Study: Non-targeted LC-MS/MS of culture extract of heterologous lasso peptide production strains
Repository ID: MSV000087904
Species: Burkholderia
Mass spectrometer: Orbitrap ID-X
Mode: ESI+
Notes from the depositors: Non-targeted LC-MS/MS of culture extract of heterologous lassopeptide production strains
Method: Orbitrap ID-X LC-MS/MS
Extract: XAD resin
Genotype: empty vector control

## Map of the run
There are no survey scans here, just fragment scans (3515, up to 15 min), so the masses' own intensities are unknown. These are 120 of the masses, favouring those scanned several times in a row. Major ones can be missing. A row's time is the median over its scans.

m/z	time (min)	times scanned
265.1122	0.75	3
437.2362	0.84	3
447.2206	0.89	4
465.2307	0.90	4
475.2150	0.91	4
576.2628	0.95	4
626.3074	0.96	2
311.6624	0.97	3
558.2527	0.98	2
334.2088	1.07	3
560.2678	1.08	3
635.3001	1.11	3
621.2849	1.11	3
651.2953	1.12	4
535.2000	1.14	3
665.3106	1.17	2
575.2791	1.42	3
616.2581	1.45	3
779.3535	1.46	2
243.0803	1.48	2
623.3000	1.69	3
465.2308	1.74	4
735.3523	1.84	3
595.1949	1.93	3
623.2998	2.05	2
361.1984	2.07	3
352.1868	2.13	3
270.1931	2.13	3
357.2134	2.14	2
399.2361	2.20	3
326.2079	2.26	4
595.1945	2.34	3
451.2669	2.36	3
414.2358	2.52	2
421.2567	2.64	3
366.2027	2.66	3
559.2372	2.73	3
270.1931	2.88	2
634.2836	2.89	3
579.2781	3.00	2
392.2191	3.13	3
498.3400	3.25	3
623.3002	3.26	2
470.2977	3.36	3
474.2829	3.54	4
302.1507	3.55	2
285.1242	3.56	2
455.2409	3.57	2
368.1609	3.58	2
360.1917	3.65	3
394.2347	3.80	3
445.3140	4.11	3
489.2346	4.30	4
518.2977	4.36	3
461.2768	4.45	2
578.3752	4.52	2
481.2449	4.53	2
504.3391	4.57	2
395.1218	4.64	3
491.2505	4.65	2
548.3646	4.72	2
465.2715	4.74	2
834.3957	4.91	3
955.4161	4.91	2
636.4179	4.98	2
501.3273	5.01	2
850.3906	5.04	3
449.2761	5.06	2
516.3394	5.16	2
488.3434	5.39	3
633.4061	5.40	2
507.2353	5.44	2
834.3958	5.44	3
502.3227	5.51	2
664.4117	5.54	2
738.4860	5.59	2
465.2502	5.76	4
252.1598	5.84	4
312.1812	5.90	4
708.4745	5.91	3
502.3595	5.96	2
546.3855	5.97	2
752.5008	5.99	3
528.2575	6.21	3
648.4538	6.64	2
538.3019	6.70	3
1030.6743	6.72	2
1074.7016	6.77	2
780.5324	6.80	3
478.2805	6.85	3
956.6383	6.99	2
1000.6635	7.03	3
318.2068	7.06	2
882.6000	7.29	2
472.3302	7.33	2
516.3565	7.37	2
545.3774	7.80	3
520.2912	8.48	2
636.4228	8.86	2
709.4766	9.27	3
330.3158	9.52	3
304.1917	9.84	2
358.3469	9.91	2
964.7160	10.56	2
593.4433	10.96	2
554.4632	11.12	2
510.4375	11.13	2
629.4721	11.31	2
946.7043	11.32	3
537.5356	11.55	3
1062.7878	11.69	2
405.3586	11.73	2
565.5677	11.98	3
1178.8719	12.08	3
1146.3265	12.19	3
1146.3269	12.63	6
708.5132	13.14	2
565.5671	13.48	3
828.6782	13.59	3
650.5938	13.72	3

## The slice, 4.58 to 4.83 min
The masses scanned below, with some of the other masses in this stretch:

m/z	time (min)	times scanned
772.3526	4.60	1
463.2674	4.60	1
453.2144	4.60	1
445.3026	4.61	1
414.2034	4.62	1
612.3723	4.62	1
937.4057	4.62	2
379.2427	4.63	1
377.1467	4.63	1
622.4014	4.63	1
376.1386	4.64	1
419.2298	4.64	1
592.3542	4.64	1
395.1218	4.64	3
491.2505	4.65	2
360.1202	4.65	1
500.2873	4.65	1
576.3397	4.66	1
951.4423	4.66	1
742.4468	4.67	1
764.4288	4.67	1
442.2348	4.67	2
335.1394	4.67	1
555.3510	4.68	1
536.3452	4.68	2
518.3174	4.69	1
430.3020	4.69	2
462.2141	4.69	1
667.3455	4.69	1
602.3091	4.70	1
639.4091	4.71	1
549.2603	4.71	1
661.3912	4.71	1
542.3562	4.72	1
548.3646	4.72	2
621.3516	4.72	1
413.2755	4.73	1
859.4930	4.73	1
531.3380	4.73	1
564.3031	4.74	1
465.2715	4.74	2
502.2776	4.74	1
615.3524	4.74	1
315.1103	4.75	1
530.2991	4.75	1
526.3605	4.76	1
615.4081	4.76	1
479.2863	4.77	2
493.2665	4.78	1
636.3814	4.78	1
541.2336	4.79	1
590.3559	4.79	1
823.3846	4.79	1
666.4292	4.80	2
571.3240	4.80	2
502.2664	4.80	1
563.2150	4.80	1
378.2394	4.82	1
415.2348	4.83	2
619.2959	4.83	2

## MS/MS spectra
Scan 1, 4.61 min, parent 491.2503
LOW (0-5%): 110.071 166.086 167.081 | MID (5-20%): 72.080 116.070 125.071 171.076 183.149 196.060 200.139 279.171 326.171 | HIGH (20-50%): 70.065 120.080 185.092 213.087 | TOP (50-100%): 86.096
Fragments with one fitting formula: 171.076 C7H11N2O3+, 125.071 C6H9N2O+, 120.080 C8H10N+, 116.070 C5H10NO2+, 86.096 C5H12N+, 72.080 C4H10N+, 70.065 C4H8N+. Possible markers: 120.080 (phenylalanine immonium), 86.096 (leucine or isoleucine immonium), 70.065 (proline immonium). Ranked ion formulas (unconfirmed): C24H35N4O7+, score 0.10.

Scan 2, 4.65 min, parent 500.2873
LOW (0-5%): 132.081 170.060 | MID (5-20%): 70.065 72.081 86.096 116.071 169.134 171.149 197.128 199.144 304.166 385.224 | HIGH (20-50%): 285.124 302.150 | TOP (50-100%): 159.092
C26H38N5O5+; most likely C26H37N5O5 as [M+H]+. No structure assigned.
Chance of each structure for C26H37N5O5 [M+H]+:
0.15 CC(C)C(N)C(=O)NC(C(=O)NC(Cc1c[nH]c2ccccc12)C(=O)N1CCCC1C(=O)O)C(C)C (in silico)
0.85 other
Assigned peaks:
m/z 70.065 C4H8N+
m/z 72.081 C4H10N+
m/z 86.096 C5H12N+
m/z 116.071 C5H10NO2+
m/z 132.081 C9H10N+
m/z 159.092 C10H11N2+
m/z 169.134 C9H17N2O+
m/z 170.060 C11H8NO+
m/z 171.149 C9H19N2O+
m/z 197.128 C10H17N2O2+
m/z 199.144 C10H19N2O2+
m/z 285.124 C16H17N2O3+
m/z 302.150 C16H20N3O3+
m/z 304.166 C16H22N3O3+
m/z 385.224 C21H29N4O3+

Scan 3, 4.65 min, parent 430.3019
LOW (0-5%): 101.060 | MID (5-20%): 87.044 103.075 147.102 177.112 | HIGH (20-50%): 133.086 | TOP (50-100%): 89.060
C19H44NO9+; most likely C19H40O9 as [M+NH4]+. No structure assigned. Class: Organooxygen compounds.
Assigned peaks:
m/z 87.044 C4H7O2+
m/z 89.060 C4H9O2+
m/z 101.060 C5H9O2+
m/z 103.075 C5H11O2+
m/z 147.102 C7H15O3+
m/z 177.112 C8H17O4+

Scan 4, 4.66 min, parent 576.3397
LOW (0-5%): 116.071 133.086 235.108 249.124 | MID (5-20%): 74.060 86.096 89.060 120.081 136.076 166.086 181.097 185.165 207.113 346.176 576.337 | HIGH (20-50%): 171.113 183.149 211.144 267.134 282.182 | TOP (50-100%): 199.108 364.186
C29H46N5O7+; most likely C29H45N5O7 as [M+H]+. No structure assigned. Class: Polypeptides.
Chance of each structure for C29H45N5O7 [M+H]+:
0.11 CC(C)CC(N)C(=O)NC(C(=O)N1CCCC1C(=O)NC(C(=O)NC(Cc1ccccc1)C(=O)O)C(C)O)C(C)C (in silico)
0.09 CCC(C)C(N)C(=O)NC(C(=O)N1CCCC1C(=O)NC(C(=O)NC(Cc1ccccc1)C(=O)O)C(C)O)C(C)C (in silico)
0.80 other
Assigned peaks:
m/z 74.060 C3H8NO+
m/z 86.096 C5H12N+
m/z 116.071 C5H10NO2+
m/z 120.081 C8H10N+
m/z 136.076 C8H10NO+
m/z 166.086 C9H12NO2+
m/z 171.113 C8H15N2O2+
m/z 181.097 C9H13N2O2+
m/z 183.149 C10H19N2O+
m/z 185.165 C10H21N2O+
m/z 199.108 C9H15N2O3+
m/z 207.113 C11H15N2O2+
m/z 211.144 C11H19N2O2+
m/z 235.108 C12H15N2O3+
m/z 249.124 C13H17N2O3+
m/z 267.134 C13H19N2O4+
m/z 282.182 C14H24N3O3+
m/z 346.176 C18H24N3O4+
m/z 364.186 C18H26N3O5+
m/z 576.337 C29H46N5O7+ (precursor)

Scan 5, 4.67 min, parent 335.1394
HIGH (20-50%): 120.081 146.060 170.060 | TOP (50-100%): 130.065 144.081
The ion is C20H19N2O3+.
Assigned peaks:
m/z 120.081 C8H10N+
m/z 130.065 C9H8N+
m/z 144.081 C10H10N+
m/z 146.060 C9H8NO+
m/z 170.060 C11H8NO+

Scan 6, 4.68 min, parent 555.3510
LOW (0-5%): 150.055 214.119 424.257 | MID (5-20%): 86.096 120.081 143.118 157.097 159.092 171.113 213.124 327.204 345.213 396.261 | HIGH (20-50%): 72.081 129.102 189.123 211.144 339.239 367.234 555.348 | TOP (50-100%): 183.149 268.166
C26H47N6O7+; most likely C26H46N6O7 as [M+H]+. No structure assigned.
Chance of each structure for C26H46N6O7 [M+H]+:
0.11 CCOC(=O)CNC(=O)C(C)NC(=O)C(CC(C)C)NC(=O)CNC(=O)C(CC(C)C)NC(=O)C1CCCN1
0.06 CCC(C)C(NC(=O)C(CC(C)C)NC(=O)CNC(=O)C(NC(=O)C1CCCN1)C(C)C)C(=O)NCC(=O)O
0.05 CCC(C)C(NC(=O)CNC(=O)C(NC(=O)C1CCCN1C(=O)C(N)C(C)C)C(C)CC)C(=O)NCC(=O)O (in silico)
0.78 other
Assigned peaks:
m/z 72.081 C4H10N+
m/z 86.096 C5H12N+
m/z 120.081 C8H10N+
m/z 129.102 C6H13N2O+
m/z 143.118 C7H15N2O+
m/z 150.055 C8H8NO2+
m/z 157.097 C7H13N2O2+
m/z 159.092 C10H11N2+
m/z 171.113 C8H15N2O2+
m/z 183.149 C10H19N2O+
m/z 189.123 C8H17N2O3+
m/z 211.144 C11H19N2O2+
m/z 213.124 C10H17N2O3+
m/z 214.119 C9H16N3O3+
m/z 268.166 C13H22N3O3+
m/z 327.204 C15H27N4O4+
m/z 345.213 C15H29N4O5+
m/z 367.234 C18H31N4O4+
m/z 396.261 C19H34N5O4+
m/z 555.348 C26H47N6O7+ (precursor)

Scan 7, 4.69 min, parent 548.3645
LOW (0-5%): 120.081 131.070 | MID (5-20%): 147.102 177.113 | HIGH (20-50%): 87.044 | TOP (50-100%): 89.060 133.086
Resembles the [M+NH4]+ spectrum of undecaethylene glycol (OCCOCCOCCOCCOCCOCCOCCOCCOCCOCCOCCO, m/z 520.3328); the precursor differs by +C2H4. So [M+NH4]+ of C24H50O12. The scaffold is a hypothesis.
Assigned peaks:
m/z 87.044 C4H7O2+
m/z 89.060 C4H9O2+
m/z 131.070 C6H11O3+
m/z 177.113 C8H17O4+

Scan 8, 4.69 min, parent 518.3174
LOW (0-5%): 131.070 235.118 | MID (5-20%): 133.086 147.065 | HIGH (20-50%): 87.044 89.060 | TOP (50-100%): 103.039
C22H48NO12+; most likely C22H44O12 as [M+NH4]+. No structure assigned. Class: Carboxylic acids and derivatives.
Chance of each structure for C22H44O12 [M+NH4]+:
0.20 CCOC(=O)COCCOCCOCCOCCOCCOCCOCCOCCOCCO (in silico)
0.03 COC(=O)CCOCCOCCOCCOCCOCCOCCOCCOCCOCCO
0.77 other
Assigned peaks:
m/z 87.044 C4H7O2+
m/z 89.060 C4H9O2+
m/z 103.039 C4H7O3+
m/z 131.070 C6H11O3+
m/z 147.065 C6H11O4+
m/z 235.118 C10H19O6+

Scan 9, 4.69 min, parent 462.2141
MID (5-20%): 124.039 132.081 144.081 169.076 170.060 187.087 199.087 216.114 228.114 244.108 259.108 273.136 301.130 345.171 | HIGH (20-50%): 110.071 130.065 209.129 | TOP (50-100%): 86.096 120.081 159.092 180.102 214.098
C25H28N5O4+; most likely C25H27N5O4 as [M+H]+. No structure assigned.
Chance of each structure for C25H27N5O4 [M+H]+:
0.50 CC(NC(=O)C(Cc1c[nH]c2ccccc12)NC(=O)C(N)Cc1c[nH]c2ccccc12)C(=O)O
0.50 other
Assigned peaks:
m/z 86.096 C5H12N+
m/z 110.071 C5H8N3+
m/z 120.081 C8H10N+
m/z 124.039 C6H6NO2+
m/z 130.065 C9H8N+
m/z 132.081 C9H10N+
m/z 144.081 C10H10N+
m/z 159.092 C10H11N2+
m/z 169.076 C11H9N2+
m/z 170.060 C11H8NO+
m/z 180.102 C10H14NO2+
m/z 187.087 C11H11N2O+
m/z 199.087 C12H11N2O+
m/z 209.129 C11H17N2O2+
m/z 214.098 C12H12N3O+
m/z 216.114 C12H14N3O+
m/z 228.114 C13H14N3O+
m/z 244.108 C13H14N3O2+
m/z 259.108 C14H15N2O3+
m/z 301.130 C15H17N4O3+
m/z 345.171 C21H21N4O+

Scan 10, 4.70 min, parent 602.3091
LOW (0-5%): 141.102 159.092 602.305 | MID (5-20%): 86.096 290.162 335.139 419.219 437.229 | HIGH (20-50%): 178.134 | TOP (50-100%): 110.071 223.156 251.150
C32H40N7O5+; most likely C32H39N7O5 as [M+H]+. No structure assigned. Class: Polypeptides.
Chance of each structure for C32H39N7O5 [M+H]+:
0.07 CC(C)CC(NC(=O)C(N)Cc1cnc[nH]1)C(=O)NC(Cc1c[nH]c2ccccc12)C(=O)NC(Cc1ccccc1)C(=O)O (in silico)
0.06 CCC(C)C(NC(=O)C(N)Cc1cnc[nH]1)C(=O)NC(Cc1c[nH]c2ccccc12)C(=O)NC(Cc1ccccc1)C(=O)O (in silico)
0.87 other
Assigned peaks:
m/z 86.096 C5H12N+
m/z 110.071 C5H8N3+
m/z 141.102 C7H13N2O+
m/z 159.092 C10H11N2+
m/z 178.134 C10H16N3+
m/z 223.156 C11H19N4O+
m/z 251.150 C12H19N4O2+
m/z 290.162 C14H20N5O2+
m/z 335.139 C20H19N2O3+
m/z 419.219 C23H27N6O2+
m/z 437.229 C23H29N6O3+
m/z 602.305 C32H40N7O5+ (precursor)

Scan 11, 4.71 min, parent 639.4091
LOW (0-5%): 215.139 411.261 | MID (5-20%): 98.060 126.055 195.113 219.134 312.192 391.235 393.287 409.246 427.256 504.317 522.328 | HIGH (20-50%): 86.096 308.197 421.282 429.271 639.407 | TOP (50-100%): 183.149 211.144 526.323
C31H55N6O8+; most likely C31H54N6O8 as [M+H]+. No structure assigned. Class: Polypeptides.
Assigned peaks:
m/z 86.096 C5H12N+
m/z 98.060 C5H8NO+
m/z 126.055 C6H8NO2+
m/z 183.149 C10H19N2O+
m/z 195.113 C10H15N2O2+
m/z 211.144 C11H19N2O2+
m/z 215.139 C10H19N2O3+
m/z 219.134 C9H19N2O4+
m/z 308.197 C16H26N3O3+
m/z 312.192 C15H26N3O4+
m/z 391.235 C20H31N4O4+
m/z 393.287 C21H37N4O3+
m/z 409.246 C20H33N4O5+
m/z 411.261 C20H35N4O5+
m/z 421.282 C22H37N4O4+
m/z 427.256 C20H35N4O6+
m/z 429.271 C20H37N4O6+
m/z 504.317 C26H42N5O5+
m/z 522.328 C26H44N5O6+
m/z 526.323 C25H44N5O7+
m/z 639.407 C31H55N6O8+ (precursor)

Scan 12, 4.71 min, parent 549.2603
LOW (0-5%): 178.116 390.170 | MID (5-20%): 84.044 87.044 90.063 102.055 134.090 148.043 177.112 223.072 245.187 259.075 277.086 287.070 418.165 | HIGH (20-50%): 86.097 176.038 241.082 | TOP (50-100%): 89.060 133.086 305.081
Fragments with one fitting formula: 102.055 C4H8NO2+, 89.060 C4H9O2+, 87.044 C4H7O2+, 86.097 C5H12N+, 84.044 C4H6NO+. Possible markers: 89.060 (polyethylene glycol unit), 86.097 (leucine or isoleucine immonium). Ranked ion formulas (unconfirmed): C23H41N4O9S+, score 0.24.

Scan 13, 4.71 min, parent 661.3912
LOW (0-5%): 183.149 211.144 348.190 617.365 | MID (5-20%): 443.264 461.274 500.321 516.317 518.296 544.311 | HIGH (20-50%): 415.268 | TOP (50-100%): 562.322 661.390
Comes out with scan 11, and the two masses fit one molecule, C31H54N6O8, as [M+H]+ there and [M+Na]+ here. From this scan alone: Best ion formula, uncertain: C33H53N6O8+. A better scan would help confirm this.
Assigned peaks:
m/z 183.149 C10H19N2O+
m/z 211.144 C11H19N2O2+
m/z 415.268 C22H39O7+
m/z 443.264 C23H39O8+
m/z 461.274 C21H39N3O8+•
m/z 516.317 C27H42N5O5+
m/z 544.311 C28H42N5O6+
m/z 562.322 C28H44N5O7+ (C5H9NO lost)
m/z 617.365 C31H49N6O7+ (C2H4O lost)
m/z 661.390 C33H53N6O8+ (precursor)

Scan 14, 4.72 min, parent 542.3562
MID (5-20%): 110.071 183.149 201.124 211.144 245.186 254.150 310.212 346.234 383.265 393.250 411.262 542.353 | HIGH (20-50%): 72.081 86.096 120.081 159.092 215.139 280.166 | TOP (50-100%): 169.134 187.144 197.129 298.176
C26H48N5O7+; most likely C26H47N5O7 as [M+H]+. No structure assigned.
Assigned peaks:
m/z 72.081 C4H10N+
m/z 86.096 C5H12N+
m/z 110.071 C5H8N3+
m/z 120.081 C8H10N+
m/z 159.092 C10H11N2+
m/z 169.134 C9H17N2O+
m/z 183.149 C10H19N2O+
m/z 187.144 C9H19N2O2+
m/z 197.129 C10H17N2O2+
m/z 201.124 C9H17N2O3+
m/z 211.144 C11H19N2O2+
m/z 215.139 C10H19N2O3+
m/z 245.186 C12H25N2O3+
m/z 254.150 C12H20N3O3+
m/z 280.166 C14H22N3O3+
m/z 298.176 C14H24N3O4+
m/z 310.212 C16H28N3O3+
m/z 346.234 C16H32N3O5+
m/z 383.265 C19H35N4O4+
m/z 393.250 C20H33N4O4+
m/z 542.353 C26H48N5O7+ (precursor)

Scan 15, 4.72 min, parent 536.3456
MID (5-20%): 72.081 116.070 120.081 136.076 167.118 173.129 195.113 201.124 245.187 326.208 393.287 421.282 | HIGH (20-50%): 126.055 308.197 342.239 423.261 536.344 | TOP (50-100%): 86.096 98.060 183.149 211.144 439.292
C27H46N5O6+; most likely C27H45N5O6 as [M+H]+. No structure assigned. A better scan would help confirm this.
Assigned peaks:
m/z 72.081 C4H10N+
m/z 86.096 C5H12N+
m/z 98.060 C5H8NO+
m/z 116.070 C5H10NO2+
m/z 120.081 C8H10N+
m/z 126.055 C6H8NO2+
m/z 136.076 C8H10NO+
m/z 167.118 C9H15N2O+
m/z 173.129 C8H17N2O2+
m/z 183.149 C10H19N2O+
m/z 195.113 C10H15N2O2+
m/z 201.124 C9H17N2O3+
m/z 211.144 C11H19N2O2+
m/z 245.187 C12H25N2O3+
m/z 308.197 C16H26N3O3+
m/z 326.208 C16H28N3O4+
m/z 342.239 C17H32N3O4+
m/z 393.287 C21H37N4O3+
m/z 421.282 C22H37N4O4+
m/z 423.261 C21H35N4O5+
m/z 439.292 C22H39N4O5+ (C5H7NO lost)
m/z 536.344 C27H46N5O6+ (precursor)

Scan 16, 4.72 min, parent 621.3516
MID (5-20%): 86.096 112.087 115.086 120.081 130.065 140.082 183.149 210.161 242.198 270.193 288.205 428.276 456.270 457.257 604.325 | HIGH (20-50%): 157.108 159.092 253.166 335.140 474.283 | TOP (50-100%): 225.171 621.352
C32H45N8O5+; most likely C32H44N8O5 as [M+H]+. No structure assigned. Class: Polypeptides.
Chance of each structure for C32H44N8O5 [M+H]+:
0.12 CCC(C)C(NC(=O)C(N)CCCNC(=N)N)C(=O)NC(Cc1c[nH]c2ccccc12)C(=O)NC(Cc1ccccc1)C(=O)O (in silico)
0.05 CC(C)CC(NC(=O)C(N)CCCNC(=N)N)C(=O)NC(Cc1c[nH]c2ccccc12)C(=O)NC(Cc1ccccc1)C(=O)O (in silico)
0.83 other
Assigned peaks:
m/z 86.096 C5H12N+
m/z 112.087 C5H10N3+
m/z 115.086 C5H11N2O+
m/z 120.081 C8H10N+
m/z 130.065 C9H8N+
m/z 140.082 C6H10N3O+
m/z 157.108 C6H13N4O+
m/z 159.092 C10H11N2+
m/z 183.149 C10H19N2O+
m/z 210.161 C11H20N3O+
m/z 225.171 C11H21N4O+
m/z 242.198 C11H24N5O+
m/z 253.166 C12H21N4O2+
m/z 270.193 C12H24N5O2+
m/z 335.140 C20H19N2O3+
m/z 428.276 C22H34N7O2+
m/z 456.270 C23H34N7O3+
m/z 457.257 C23H33N6O4+
m/z 474.283 C23H36N7O4+
m/z 604.325 C32H42N7O5+ (NH3 lost)
m/z 621.352 C32H45N8O5+ (precursor)

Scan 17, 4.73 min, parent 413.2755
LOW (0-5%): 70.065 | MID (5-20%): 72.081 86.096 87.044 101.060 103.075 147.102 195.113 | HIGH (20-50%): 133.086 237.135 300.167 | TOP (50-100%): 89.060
Comes out with scan 3, and the two masses fit one molecule, C19H40O9, as [M+NH4]+ there and [M+H]+ here. From this scan alone: Fragments with one fitting formula: 147.102 C7H15O3+, 103.075 C5H11O2+, 101.060 C5H9O2+, 89.060 C4H9O2+, 87.044 C4H7O2+, 86.096 C5H12N+, 72.081 C4H10N+. Possible markers: 89.060 (polyethylene glycol unit).

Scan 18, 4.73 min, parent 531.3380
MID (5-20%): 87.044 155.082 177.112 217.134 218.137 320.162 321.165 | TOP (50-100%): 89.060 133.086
Comes out with scan 7, and the two masses fit one molecule, C24H50O12, as [M+NH4]+ there and [M+H]+ here. That would make the ion C24H51O12+.
Assigned peaks:
m/z 87.044 C4H7O2+
m/z 89.060 C4H9O2+
m/z 177.112 C8H17O4+

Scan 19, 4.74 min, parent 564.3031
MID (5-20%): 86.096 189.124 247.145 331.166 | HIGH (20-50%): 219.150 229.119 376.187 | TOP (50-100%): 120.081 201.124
C27H42N5O8+; most likely C27H41N5O8 as [M+H]+. No structure assigned.
Assigned peaks:
m/z 86.096 C5H12N+
m/z 120.081 C8H10N+
m/z 189.124 C8H17N2O3+
m/z 201.124 C9H17N2O3+
m/z 219.150 C13H19N2O+
m/z 229.119 C10H17N2O4+
m/z 247.145 C14H19N2O2+
m/z 331.166 C18H23N2O4+
m/z 376.187 C19H26N3O5+

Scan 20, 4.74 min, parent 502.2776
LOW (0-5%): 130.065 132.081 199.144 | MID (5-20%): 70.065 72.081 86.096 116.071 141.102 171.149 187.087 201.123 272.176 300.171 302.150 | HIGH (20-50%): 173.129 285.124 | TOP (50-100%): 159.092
Fragments with one fitting formula: 173.129 C8H17N2O2+, 171.149 C9H19N2O+, 159.092 C10H11N2+, 141.102 C7H13N2O+, 116.071 C5H10NO2+, 86.096 C5H12N+, 72.081 C4H10N+, 70.065 C4H8N+. Possible markers: 159.092 (tryptophan immonium), 86.096 (leucine or isoleucine immonium).

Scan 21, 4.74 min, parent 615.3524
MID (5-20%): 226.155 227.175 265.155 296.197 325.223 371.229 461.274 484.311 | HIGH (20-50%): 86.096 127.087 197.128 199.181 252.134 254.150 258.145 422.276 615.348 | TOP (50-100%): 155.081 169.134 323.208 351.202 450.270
Fragments with one fitting formula: 169.134 C9H17N2O+, 155.081 C7H11N2O2+, 127.087 C6H11N2O+, 86.096 C5H12N+. Possible markers: 86.096 (leucine or isoleucine immonium).

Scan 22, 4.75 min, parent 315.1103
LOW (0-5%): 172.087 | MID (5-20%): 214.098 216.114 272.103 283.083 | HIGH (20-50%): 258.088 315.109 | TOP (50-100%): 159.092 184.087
C15H15N4O4+; most likely C15H14N4O4 as [M+H]+. No structure assigned. Class: Pteridines and derivatives.
Assigned peaks:
m/z 159.092 C10H11N2+
m/z 172.087 C10H10N3+
m/z 184.087 C11H10N3+
m/z 214.098 C12H12N3O+
m/z 216.114 C12H14N3O+ (C3HNO3 lost)
m/z 258.088 C13H12N3O3+ (C2H3NO lost)
m/z 272.103 C14H14N3O3+ (HNCO lost)
m/z 283.083 C14H11N4O3+ (CH4O lost)
m/z 315.109 C15H15N4O4+ (precursor)

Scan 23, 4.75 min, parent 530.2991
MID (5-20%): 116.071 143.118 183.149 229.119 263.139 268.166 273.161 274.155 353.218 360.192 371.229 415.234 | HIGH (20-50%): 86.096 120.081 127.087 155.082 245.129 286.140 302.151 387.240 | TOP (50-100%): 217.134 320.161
C27H40N5O6+; most likely C27H39N5O6 as [M+H]+. No structure assigned.
Chance of each structure for C27H39N5O6 [M+H]+:
0.08 CC(C)CC(N)C(=O)NCC(=O)N1CCCC1C(=O)NC(Cc1ccccc1)C(=O)N1CCCC1C(=O)O (in silico)
0.05 CCC(C)C(NC(=O)CNC(=O)C(Cc1ccccc1)NC(=O)C1CCCN1)C(=O)N1CCCC1C(=O)O (in silico)
0.87 other
Assigned peaks:
m/z 86.096 C5H12N+
m/z 116.071 C5H10NO2+
m/z 120.081 C8H10N+
m/z 127.087 C6H11N2O+
m/z 143.118 C7H15N2O+
m/z 155.082 C7H11N2O2+
m/z 183.149 C10H19N2O+
m/z 217.134 C13H17N2O+
m/z 229.119 C10H17N2O4+
m/z 245.129 C14H17N2O2+
m/z 263.139 C14H19N2O3+
m/z 268.166 C13H22N3O3+
m/z 273.161 C16H21N2O2+
m/z 274.155 C15H20N3O2+
m/z 286.140 C12H20N3O5+
m/z 302.151 C16H20N3O3+
m/z 320.161 C16H22N3O4+
m/z 353.218 C17H29N4O4+
m/z 360.192 C19H26N3O4+
m/z 371.229 C17H31N4O5+
m/z 387.240 C21H31N4O3+
m/z 415.234 C22H31N4O4+

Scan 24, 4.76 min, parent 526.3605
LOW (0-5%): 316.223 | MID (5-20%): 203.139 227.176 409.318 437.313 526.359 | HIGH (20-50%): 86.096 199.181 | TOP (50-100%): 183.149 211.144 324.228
C26H48N5O6+; most likely C26H47N5O6 as [M+H]+. No structure assigned. Class: Polypeptides.
Assigned peaks:
m/z 86.096 C5H12N+
m/z 183.149 C10H19N2O+
m/z 199.181 C11H23N2O+
m/z 203.139 C9H19N2O3+
m/z 211.144 C11H19N2O2+
m/z 227.176 C12H23N2O2+
m/z 316.223 C15H30N3O4+
m/z 324.228 C17H30N3O3+
m/z 409.318 C22H41N4O3+
m/z 437.313 C23H41N4O4+ (C3H7NO2 lost)
m/z 526.359 C26H48N5O6+ (precursor)

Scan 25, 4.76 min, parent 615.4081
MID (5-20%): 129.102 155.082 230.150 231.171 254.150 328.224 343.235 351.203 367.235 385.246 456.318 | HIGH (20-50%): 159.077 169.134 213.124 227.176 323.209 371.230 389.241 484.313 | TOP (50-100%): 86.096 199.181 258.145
Best ion formula, uncertain: C29H55N6O8+.
Assigned peaks:
m/z 86.096 C5H12N+
m/z 129.102 C6H13N2O+
m/z 155.082 C7H11N2O2+
m/z 159.077 C6H11N2O3+
m/z 169.134 C9H17N2O+
m/z 199.181 C11H23N2O+
m/z 213.124 C10H17N2O3+
m/z 227.176 C12H23N2O2+
m/z 230.150 C10H20N3O3+
m/z 231.171 C11H23N2O3+
m/z 254.150 C12H20N3O3+
m/z 258.145 C11H20N3O4+
m/z 323.209 C16H27N4O3+
m/z 328.224 C16H30N3O4+
m/z 343.235 C16H31N4O4+
m/z 351.203 C17H27N4O4+
m/z 367.235 C18H31N4O4+
m/z 385.246 C18H33N4O5+
m/z 456.318 C22H42N5O5+
m/z 484.313 C23H42N5O6+

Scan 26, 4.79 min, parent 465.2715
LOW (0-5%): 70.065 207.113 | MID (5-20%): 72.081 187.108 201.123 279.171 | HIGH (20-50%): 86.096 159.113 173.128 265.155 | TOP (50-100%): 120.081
C23H37N4O6+; most likely C23H36N4O6 as [M+H]+. No structure assigned. Class: Polypeptides.
Chance of each structure for C23H36N4O6 [M+H]+:
0.09 CCC(C)C(NC(=O)C(N)CO)C(=O)NC(C(=O)NC(Cc1ccccc1)C(=O)O)C(C)C (in silico)
0.04 CC(C)CC(NC(=O)C(N)CO)C(=O)NC(C(=O)NC(Cc1ccccc1)C(=O)O)C(C)C (in silico)
0.87 other
Assigned peaks:
m/z 70.065 C4H8N+
m/z 72.081 C4H10N+
m/z 86.096 C5H12N+
m/z 120.081 C8H10N+
m/z 159.113 C7H15N2O2+
m/z 173.128 C8H17N2O2+
m/z 187.108 C8H15N2O3+
m/z 201.123 C9H17N2O3+
m/z 207.113 C11H15N2O2+
m/z 265.155 C14H21N2O3+
m/z 279.171 C15H23N2O3+

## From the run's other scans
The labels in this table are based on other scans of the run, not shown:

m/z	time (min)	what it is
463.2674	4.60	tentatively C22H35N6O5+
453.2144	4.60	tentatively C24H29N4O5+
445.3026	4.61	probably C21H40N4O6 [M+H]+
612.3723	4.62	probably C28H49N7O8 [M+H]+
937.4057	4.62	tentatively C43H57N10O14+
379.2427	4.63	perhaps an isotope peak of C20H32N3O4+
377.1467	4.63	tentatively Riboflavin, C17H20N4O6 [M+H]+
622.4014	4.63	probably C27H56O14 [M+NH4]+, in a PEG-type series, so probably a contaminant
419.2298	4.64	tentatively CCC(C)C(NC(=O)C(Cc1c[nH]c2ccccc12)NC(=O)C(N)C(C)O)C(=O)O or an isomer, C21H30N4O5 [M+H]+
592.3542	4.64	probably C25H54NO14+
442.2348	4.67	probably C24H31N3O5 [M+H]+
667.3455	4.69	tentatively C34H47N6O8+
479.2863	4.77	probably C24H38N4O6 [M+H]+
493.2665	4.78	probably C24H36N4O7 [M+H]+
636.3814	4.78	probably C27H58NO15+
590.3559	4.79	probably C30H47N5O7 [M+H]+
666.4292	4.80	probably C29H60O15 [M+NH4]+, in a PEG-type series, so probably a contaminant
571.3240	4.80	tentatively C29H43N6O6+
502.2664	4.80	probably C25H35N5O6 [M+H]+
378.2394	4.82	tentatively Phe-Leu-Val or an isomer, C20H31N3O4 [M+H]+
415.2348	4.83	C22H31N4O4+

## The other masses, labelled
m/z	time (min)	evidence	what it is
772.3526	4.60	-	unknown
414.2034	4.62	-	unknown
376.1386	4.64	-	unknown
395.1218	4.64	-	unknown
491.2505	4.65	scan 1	unknown
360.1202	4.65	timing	probably [M+H-NH3]+ of the molecule that gives 377.1467 (tentatively Riboflavin)
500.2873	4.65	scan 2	probably C26H37N5O5 [M+H]+
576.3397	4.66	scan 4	probably C29H45N5O7 [M+H]+
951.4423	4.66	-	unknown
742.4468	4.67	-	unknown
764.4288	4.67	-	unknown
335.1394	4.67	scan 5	C20H19N2O3+
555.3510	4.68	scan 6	probably C26H46N6O7 [M+H]+
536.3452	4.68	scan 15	probably C27H45N5O6 [M+H]+
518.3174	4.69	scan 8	probably C22H44O12 [M+NH4]+
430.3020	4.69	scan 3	probably C19H40O9 [M+NH4]+, in a PEG-type series, so probably a contaminant
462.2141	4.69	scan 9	probably C25H27N5O4 [M+H]+
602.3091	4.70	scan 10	probably C32H39N7O5 [M+H]+
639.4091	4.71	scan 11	probably C31H54N6O8 [M+H]+
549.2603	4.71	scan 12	unknown
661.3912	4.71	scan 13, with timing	tentatively C33H53N6O8+, though it may just be [M+Na]+ of the molecule that gives 639.4091 (C31H54N6O8)
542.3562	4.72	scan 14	probably C26H47N5O7 [M+H]+
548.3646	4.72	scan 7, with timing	probably [M+NH4]+ of the molecule that gives 531.3380 (C24H50O12)
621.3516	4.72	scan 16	probably C32H44N8O5 [M+H]+
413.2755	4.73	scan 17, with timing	probably [M+H]+ of the molecule that gives 430.3020 (C19H40O9), in a PEG-type series, so probably a contaminant
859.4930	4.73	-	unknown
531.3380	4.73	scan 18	probably C24H50O12 [M+H]+
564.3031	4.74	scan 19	probably C27H41N5O8 [M+H]+
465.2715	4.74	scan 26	probably C23H36N4O6 [M+H]+
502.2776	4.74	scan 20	unknown
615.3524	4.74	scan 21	unknown
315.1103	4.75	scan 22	probably C15H14N4O4 [M+H]+
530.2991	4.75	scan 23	probably C27H39N5O6 [M+H]+
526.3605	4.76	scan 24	probably C26H47N5O6 [M+H]+
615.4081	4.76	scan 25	tentatively C29H55N6O8+
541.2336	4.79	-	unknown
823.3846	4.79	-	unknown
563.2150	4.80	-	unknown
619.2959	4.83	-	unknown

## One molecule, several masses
- At 4.63 min, 2 masses probably come from one molecule, tentatively Riboflavin (C17H20N4O6): 377.1467 [M+H]+ and 360.1202 [M+H-NH3]+.
- At 4.69 min, 2 masses probably come from one molecule, C19H40O9, in a PEG-type series, so probably a contaminant: 430.3020 [M+NH4]+ and 413.2755 [M+H]+.
- At 4.73 min, 2 masses probably come from one molecule, C24H50O12: 531.3380 [M+H]+ and 548.3646 [M+NH4]+.